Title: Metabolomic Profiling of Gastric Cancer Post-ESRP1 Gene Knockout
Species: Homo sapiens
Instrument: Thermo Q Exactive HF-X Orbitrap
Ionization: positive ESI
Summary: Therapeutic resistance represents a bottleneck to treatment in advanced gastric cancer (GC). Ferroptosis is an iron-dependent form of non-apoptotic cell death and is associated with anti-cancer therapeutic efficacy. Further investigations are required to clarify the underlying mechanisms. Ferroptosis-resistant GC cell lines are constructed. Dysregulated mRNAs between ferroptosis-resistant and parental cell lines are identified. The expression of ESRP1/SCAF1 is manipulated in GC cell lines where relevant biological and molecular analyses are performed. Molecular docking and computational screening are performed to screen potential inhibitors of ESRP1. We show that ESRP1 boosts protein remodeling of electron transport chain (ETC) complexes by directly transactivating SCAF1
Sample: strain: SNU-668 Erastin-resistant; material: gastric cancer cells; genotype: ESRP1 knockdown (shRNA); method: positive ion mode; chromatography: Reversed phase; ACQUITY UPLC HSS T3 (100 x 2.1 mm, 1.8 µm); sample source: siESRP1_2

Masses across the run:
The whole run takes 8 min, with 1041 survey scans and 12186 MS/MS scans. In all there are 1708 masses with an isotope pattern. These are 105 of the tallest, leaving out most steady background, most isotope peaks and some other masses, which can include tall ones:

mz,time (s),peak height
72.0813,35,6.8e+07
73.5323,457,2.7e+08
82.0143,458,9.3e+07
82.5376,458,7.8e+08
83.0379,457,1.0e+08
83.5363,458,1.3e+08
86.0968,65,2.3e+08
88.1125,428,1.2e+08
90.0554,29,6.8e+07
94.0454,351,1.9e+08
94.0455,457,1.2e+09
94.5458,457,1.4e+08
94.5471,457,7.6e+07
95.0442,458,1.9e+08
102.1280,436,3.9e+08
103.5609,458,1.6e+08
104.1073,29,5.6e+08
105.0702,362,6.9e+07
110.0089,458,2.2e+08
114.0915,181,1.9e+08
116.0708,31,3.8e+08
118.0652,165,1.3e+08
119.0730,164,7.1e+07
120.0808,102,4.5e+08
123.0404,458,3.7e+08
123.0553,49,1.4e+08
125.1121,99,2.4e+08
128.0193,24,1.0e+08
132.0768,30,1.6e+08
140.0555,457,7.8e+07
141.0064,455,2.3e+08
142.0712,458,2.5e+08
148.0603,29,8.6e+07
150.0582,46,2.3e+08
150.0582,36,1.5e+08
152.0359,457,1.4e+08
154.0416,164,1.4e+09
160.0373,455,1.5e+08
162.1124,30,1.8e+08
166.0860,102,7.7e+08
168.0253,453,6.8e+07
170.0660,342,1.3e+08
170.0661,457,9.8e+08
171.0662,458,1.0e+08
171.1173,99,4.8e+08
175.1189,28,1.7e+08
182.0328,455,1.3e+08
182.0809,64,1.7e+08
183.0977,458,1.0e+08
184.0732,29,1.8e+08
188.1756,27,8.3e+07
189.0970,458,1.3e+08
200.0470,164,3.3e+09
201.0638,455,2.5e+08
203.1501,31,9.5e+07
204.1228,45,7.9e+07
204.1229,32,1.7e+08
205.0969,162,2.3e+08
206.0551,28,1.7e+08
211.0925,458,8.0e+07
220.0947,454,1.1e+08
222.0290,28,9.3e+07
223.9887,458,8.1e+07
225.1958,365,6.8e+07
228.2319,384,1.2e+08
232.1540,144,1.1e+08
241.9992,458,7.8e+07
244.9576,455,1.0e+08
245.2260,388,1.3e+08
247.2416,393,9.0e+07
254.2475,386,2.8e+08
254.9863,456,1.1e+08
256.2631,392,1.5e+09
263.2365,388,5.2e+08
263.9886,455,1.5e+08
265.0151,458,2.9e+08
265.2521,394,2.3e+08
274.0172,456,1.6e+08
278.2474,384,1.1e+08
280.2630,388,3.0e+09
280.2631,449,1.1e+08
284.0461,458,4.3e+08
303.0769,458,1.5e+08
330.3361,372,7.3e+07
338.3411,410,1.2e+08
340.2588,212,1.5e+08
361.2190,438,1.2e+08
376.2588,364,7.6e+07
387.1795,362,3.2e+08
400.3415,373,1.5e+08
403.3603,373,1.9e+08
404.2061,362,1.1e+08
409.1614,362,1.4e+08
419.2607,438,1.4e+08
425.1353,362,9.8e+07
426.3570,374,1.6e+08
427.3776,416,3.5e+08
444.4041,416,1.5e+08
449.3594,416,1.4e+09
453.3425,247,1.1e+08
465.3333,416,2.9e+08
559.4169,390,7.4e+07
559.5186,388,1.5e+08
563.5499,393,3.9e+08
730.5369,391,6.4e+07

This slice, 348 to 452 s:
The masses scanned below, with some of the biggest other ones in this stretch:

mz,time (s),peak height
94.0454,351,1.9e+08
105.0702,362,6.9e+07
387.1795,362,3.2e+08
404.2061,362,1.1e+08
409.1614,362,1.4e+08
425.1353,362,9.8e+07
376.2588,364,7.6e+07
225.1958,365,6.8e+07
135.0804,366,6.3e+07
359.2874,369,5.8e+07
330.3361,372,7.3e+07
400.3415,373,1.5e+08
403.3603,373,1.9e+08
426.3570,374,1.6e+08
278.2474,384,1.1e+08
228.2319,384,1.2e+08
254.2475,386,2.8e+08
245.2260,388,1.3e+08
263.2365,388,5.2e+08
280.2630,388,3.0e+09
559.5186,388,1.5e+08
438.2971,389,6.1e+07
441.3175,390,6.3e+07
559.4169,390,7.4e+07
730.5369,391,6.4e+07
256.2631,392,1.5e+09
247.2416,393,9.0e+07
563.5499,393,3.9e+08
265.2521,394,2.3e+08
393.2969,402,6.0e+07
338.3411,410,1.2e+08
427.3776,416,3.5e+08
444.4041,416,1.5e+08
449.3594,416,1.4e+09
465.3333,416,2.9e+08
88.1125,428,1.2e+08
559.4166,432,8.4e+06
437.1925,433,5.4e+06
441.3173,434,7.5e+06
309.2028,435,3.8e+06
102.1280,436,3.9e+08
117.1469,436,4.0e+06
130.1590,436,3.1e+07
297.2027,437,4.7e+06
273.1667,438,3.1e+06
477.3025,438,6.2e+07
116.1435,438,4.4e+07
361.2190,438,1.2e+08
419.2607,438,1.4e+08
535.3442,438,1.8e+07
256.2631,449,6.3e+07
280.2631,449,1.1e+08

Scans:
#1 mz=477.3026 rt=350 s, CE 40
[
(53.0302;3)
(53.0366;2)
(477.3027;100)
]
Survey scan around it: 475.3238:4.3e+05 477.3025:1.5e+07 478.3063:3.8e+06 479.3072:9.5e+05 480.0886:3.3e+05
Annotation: Ion formula C22H46NaO9+; adduct and structure open. This ion alone may not settle the call.

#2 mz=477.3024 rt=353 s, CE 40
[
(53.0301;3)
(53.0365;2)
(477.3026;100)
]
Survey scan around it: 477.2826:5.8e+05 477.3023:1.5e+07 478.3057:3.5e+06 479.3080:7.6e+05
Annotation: Ion formula C22H46NaO9+; adduct and structure open. This ion alone may not settle the call.

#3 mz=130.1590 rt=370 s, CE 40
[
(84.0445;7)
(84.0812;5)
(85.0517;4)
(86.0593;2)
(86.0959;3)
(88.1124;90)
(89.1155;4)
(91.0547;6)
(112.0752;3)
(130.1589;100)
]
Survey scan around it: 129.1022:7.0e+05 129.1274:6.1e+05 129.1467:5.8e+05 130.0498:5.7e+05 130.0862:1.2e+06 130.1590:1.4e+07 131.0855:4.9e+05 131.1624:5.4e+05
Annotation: Ion formula C8H20N+; adduct and structure open. Class: Organonitrogen compounds.
Fragment ions: 130.1589: precursor; 88.1124: C5H14N+ loss of C3H6

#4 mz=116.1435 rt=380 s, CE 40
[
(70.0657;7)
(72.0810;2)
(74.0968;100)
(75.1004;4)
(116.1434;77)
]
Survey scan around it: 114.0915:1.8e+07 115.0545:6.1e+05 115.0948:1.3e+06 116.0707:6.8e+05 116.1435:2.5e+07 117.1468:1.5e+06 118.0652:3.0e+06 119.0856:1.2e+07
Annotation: C7H18N+; most likely C7H17N as [M+H]+. No structure assigned. Class: Organonitrogen compounds.
Structure candidates for C7H17N [M+H]+, most likely first: Butylisopropylamine, CCCCNC(C)C 0.17; methanidyl(dipropyl)azanium, [CH2-][NH+](CCC)CCC 0.03; other 0.80
Fragment ions: 116.1434: precursor; 74.0968: C4H12N+ loss of C3H6

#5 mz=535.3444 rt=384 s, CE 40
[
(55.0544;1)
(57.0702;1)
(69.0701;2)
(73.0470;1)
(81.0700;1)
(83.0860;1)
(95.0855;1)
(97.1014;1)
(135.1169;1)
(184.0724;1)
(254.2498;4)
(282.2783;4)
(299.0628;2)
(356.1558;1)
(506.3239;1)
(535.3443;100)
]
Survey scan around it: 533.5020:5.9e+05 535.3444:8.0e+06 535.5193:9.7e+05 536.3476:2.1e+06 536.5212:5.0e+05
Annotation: Likely siloxane background ion. A better scan would help confirm this.

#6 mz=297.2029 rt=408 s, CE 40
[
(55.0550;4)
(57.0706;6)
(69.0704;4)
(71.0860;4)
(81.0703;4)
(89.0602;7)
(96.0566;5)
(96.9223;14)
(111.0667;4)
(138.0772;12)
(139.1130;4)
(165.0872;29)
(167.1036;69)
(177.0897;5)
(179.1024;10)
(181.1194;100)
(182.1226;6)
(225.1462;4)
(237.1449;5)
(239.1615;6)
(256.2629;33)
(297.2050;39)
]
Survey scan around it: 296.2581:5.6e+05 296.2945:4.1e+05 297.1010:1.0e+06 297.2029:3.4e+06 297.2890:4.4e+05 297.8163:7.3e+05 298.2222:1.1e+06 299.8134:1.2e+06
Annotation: Small ions: 138.0772 C5H8N5+, 89.0602 C4H9O2+. No formula scored well. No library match.

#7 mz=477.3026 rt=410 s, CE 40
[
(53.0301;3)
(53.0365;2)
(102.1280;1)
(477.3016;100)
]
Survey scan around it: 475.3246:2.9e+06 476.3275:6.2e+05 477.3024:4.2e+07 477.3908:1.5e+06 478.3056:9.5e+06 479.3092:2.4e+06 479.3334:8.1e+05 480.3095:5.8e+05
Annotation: Ion formula C22H46NaO9+; adduct and structure open. This ion alone may not settle the call.

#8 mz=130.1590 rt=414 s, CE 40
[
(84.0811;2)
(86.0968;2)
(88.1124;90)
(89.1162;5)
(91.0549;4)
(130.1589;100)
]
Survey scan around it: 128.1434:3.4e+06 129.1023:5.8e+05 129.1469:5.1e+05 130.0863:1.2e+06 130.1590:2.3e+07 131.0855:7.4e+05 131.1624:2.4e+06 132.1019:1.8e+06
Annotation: Ion formula C8H20N+; adduct and structure open. Class: Organonitrogen compounds.
Fragment ions: 130.1589: precursor; 88.1124: C5H14N+ loss of C3H6

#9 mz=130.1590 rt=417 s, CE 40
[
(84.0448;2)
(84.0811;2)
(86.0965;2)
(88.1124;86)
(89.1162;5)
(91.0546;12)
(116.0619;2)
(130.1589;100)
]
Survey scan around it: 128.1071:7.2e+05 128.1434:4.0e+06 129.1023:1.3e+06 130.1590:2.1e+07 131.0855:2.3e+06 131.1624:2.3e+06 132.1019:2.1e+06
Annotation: Ion formula C8H20N+; adduct and structure open. Class: Organonitrogen compounds.
Fragment ions: 130.1589: precursor; 88.1124: C5H14N+ loss of C3H6

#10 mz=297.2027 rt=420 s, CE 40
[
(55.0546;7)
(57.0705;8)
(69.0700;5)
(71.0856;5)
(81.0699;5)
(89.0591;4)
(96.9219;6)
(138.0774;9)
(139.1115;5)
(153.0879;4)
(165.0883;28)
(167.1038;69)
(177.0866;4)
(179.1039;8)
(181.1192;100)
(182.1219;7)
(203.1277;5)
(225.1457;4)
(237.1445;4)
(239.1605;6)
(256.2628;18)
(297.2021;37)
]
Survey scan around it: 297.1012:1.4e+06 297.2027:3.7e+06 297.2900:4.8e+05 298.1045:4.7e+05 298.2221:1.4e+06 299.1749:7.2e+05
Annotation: Small ions: 138.0774 C5H8N5+, 57.0705 C4H9+, 55.0546 C4H7+. Formula candidates: C13H25N6O2+ 0.18. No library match.

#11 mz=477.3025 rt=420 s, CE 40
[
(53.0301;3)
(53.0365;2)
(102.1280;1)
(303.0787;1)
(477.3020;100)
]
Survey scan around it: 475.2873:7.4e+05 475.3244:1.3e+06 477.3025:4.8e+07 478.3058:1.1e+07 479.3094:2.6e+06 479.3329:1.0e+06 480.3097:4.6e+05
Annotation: Ion formula C22H46NaO9+; adduct and structure open. This ion alone may not settle the call.

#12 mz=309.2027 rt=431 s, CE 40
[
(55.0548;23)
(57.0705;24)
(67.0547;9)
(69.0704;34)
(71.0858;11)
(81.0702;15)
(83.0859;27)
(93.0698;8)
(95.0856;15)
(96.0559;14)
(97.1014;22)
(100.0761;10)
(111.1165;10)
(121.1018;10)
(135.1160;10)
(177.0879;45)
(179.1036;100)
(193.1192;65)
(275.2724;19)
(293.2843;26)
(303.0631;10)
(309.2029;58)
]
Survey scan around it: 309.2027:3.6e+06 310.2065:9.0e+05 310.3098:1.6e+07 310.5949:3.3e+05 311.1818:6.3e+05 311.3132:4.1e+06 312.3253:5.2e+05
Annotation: Tentative composition C16H30NaO4+. This spectrum alone may not be enough to confirm it.
Fragment ions: 309.2029: precursor; 193.1192: C10H18NaO2+; 179.1036: C9H16NaO2+; 177.0879: C9H14NaO2+; 121.1018: C9H13+; 111.1165: C8H15+; 97.1014: C7H13+; 95.0856: C7H11+; 93.0698: C7H9+; 83.0859: C6H11+; 81.0702: C6H9+; 71.0858: C5H11+; 69.0704: C5H9+; 67.0547: C5H7+; 57.0705: C4H9+; 55.0548: C4H7+

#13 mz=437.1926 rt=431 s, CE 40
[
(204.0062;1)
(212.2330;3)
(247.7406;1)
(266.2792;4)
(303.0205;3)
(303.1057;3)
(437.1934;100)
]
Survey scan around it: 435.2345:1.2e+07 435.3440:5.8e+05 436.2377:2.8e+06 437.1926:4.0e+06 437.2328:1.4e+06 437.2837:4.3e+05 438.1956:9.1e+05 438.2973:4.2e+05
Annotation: Tentative composition C24H30NaO6+. This ion alone may not settle the call.

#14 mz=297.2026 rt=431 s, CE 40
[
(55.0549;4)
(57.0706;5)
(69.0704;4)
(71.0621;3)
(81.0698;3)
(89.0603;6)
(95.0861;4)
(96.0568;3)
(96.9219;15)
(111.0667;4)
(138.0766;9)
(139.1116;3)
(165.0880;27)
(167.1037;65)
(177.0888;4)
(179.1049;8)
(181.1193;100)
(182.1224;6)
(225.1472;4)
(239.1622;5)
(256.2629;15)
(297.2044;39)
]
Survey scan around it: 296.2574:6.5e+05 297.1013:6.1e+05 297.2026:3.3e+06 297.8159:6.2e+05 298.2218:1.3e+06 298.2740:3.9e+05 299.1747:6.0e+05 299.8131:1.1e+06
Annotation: Small ions: 89.0603 C4H9O2+. No formula scored well. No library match.

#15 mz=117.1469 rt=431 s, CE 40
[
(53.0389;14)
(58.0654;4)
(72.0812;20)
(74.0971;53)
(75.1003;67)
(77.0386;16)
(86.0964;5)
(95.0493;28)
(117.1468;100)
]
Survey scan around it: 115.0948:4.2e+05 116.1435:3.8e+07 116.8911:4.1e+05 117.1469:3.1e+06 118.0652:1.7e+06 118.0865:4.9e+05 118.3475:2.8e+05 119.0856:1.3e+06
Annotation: Ion formula C7H18N+; adduct and structure open. What was isolated is the M+1 isotope of that ion.

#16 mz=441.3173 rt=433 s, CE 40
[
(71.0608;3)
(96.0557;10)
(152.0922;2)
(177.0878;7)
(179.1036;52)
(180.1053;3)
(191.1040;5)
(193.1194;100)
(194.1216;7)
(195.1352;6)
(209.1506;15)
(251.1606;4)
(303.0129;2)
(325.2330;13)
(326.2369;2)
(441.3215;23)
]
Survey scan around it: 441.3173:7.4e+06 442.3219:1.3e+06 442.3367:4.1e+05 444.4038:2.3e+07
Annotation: Small ions: 96.0557 C4H6N3+. Formula candidates: C21H41N6O4+ 0.10. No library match.

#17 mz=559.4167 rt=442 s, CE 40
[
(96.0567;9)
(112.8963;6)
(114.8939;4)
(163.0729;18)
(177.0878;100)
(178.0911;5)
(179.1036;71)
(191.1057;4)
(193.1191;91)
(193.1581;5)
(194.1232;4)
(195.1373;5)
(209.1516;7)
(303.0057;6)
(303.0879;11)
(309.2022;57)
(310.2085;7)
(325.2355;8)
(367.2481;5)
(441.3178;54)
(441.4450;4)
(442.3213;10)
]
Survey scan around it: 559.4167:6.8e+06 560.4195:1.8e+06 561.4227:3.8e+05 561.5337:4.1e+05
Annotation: No formula scored well. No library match.

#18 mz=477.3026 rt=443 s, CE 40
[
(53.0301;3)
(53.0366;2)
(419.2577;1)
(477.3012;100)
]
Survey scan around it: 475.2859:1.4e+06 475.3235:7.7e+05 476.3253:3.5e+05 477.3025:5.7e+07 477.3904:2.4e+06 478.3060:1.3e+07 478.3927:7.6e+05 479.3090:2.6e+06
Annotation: Ion formula C22H46NaO9+; adduct and structure open. This ion alone may not settle the call.

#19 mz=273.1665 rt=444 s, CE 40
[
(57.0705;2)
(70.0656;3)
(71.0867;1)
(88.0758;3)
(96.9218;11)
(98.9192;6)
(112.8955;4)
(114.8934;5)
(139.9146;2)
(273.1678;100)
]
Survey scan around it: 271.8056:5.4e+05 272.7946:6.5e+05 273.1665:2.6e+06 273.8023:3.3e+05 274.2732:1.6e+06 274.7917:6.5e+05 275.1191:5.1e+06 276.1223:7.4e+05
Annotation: Small ions: 70.0656 C4H8N+, 57.0705 C4H9+. Often a marker: 70.0656 (proline immonium); isomers are possible. No formula scored well. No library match.

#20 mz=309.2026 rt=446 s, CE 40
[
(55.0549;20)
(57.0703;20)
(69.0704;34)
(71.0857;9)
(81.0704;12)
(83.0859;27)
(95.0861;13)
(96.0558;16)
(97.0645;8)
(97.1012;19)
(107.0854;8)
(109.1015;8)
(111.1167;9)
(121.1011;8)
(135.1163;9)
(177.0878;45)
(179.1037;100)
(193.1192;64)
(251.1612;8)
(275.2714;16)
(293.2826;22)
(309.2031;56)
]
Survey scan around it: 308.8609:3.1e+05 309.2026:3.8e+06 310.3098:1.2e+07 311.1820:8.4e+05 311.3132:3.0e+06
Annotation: Tentative composition C16H30NaO4+. This spectrum alone may not be enough to confirm it.
Fragment ions: 309.2031: precursor; 251.1612: C13H24NaO3+ loss of C3H6O; 193.1192: C10H18NaO2+; 179.1037: C9H16NaO2+; 135.1163: C10H15+; 121.1011: C9H13+; 111.1167: C8H15+; 109.1015: C8H13+; 107.0854: C8H11+; 97.1012: C7H13+; 97.0645: C6H9O+; 95.0861: C7H11+; 83.0859: C6H11+; 81.0704: C6H9+; 71.0857: C5H11+; 69.0704: C5H9+; 57.0703: C4H9+; 55.0549: C4H7+

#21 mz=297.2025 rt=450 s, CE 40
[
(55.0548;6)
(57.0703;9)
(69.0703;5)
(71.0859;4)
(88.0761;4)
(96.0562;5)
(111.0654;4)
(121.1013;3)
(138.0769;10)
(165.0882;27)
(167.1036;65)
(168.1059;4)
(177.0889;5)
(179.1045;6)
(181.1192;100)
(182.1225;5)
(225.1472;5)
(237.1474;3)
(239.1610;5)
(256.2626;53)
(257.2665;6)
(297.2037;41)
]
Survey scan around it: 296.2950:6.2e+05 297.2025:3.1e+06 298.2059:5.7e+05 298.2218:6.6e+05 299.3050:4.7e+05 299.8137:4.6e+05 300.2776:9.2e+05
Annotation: Small ions: 57.0703 C4H9+, 55.0548 C4H7+. No formula scored well. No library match.

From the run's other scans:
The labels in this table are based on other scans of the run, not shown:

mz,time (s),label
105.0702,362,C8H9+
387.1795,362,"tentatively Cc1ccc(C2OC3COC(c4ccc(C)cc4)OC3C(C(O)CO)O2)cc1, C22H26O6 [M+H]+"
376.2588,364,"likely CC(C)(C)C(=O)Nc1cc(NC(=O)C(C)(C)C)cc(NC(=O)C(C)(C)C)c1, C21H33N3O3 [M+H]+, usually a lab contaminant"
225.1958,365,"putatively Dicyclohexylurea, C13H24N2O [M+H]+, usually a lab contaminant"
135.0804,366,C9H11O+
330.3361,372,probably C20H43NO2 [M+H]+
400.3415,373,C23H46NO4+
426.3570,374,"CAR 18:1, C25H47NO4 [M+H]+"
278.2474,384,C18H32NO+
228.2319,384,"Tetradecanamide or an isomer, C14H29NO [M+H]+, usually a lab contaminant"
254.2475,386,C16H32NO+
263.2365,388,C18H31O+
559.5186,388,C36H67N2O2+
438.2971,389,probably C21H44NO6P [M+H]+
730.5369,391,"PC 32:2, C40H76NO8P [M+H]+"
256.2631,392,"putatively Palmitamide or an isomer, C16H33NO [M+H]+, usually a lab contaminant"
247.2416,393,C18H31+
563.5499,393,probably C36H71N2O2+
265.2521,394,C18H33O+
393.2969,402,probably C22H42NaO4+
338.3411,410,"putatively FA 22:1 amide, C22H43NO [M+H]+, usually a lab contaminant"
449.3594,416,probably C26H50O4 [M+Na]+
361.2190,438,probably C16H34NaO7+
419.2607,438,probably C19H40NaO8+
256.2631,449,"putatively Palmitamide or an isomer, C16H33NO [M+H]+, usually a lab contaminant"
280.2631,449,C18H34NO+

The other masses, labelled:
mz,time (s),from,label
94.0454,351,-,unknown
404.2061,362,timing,probably [M+NH4]+ of the molecule that gives 387.1795 (C22H26O6)
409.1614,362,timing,probably [M+Na]+ of the molecule that gives 387.1795 (C22H26O6)
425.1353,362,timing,probably [M+K]+ of the molecule that gives 387.1795 (C22H26O6)
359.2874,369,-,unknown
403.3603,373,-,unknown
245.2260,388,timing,probably [M+H-H2O]+ of the molecule that gives 263.2365 (C18H30O)
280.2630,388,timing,probably [M+NH4]+ of the molecule that gives 263.2365 (C18H30O)
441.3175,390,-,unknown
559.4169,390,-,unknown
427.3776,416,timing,probably [M+H]+ of the molecule that gives 449.3594 (C26H50O4)
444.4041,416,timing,probably [M+NH4]+ of the molecule that gives 449.3594 (C26H50O4)
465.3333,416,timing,probably [M+K]+ of the molecule that gives 449.3594 (C26H50O4)
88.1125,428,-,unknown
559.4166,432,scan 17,unknown
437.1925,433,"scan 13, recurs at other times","tentatively C24H30NaO6+ (perhaps background, or a peak's tail)"
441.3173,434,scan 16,unknown
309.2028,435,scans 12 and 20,tentatively C16H30NaO4+
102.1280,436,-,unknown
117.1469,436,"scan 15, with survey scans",probably an isotope peak of 116.1435
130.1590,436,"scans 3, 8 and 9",C8H20N+
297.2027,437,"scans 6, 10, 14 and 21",unknown
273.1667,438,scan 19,unknown
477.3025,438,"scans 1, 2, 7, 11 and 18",probably C22H46NaO9+
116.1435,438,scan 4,probably C7H17N [M+H]+
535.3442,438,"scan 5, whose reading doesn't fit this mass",unknown

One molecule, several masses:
- At 362 s, 4 masses probably come from one molecule, tentatively Cc1ccc(C2OC3COC(c4ccc(C)cc4)OC3C(C(O)CO)O2)cc1 (C22H26O6): 387.1795 [M+H]+, 409.1614 [M+Na]+, 404.2061 [M+NH4]+ and 425.1353 [M+K]+.
- At 388 s, 3 masses probably come from one molecule, C18H30O: 263.2365 [M+H]+, 280.2630 [M+NH4]+ and 245.2260 [M+H-H2O]+.
- At 416 s, 4 masses probably come from one molecule, C26H50O4: 449.3594 [M+Na]+, 427.3776 [M+H]+, 444.4041 [M+NH4]+ and 465.3333 [M+K]+.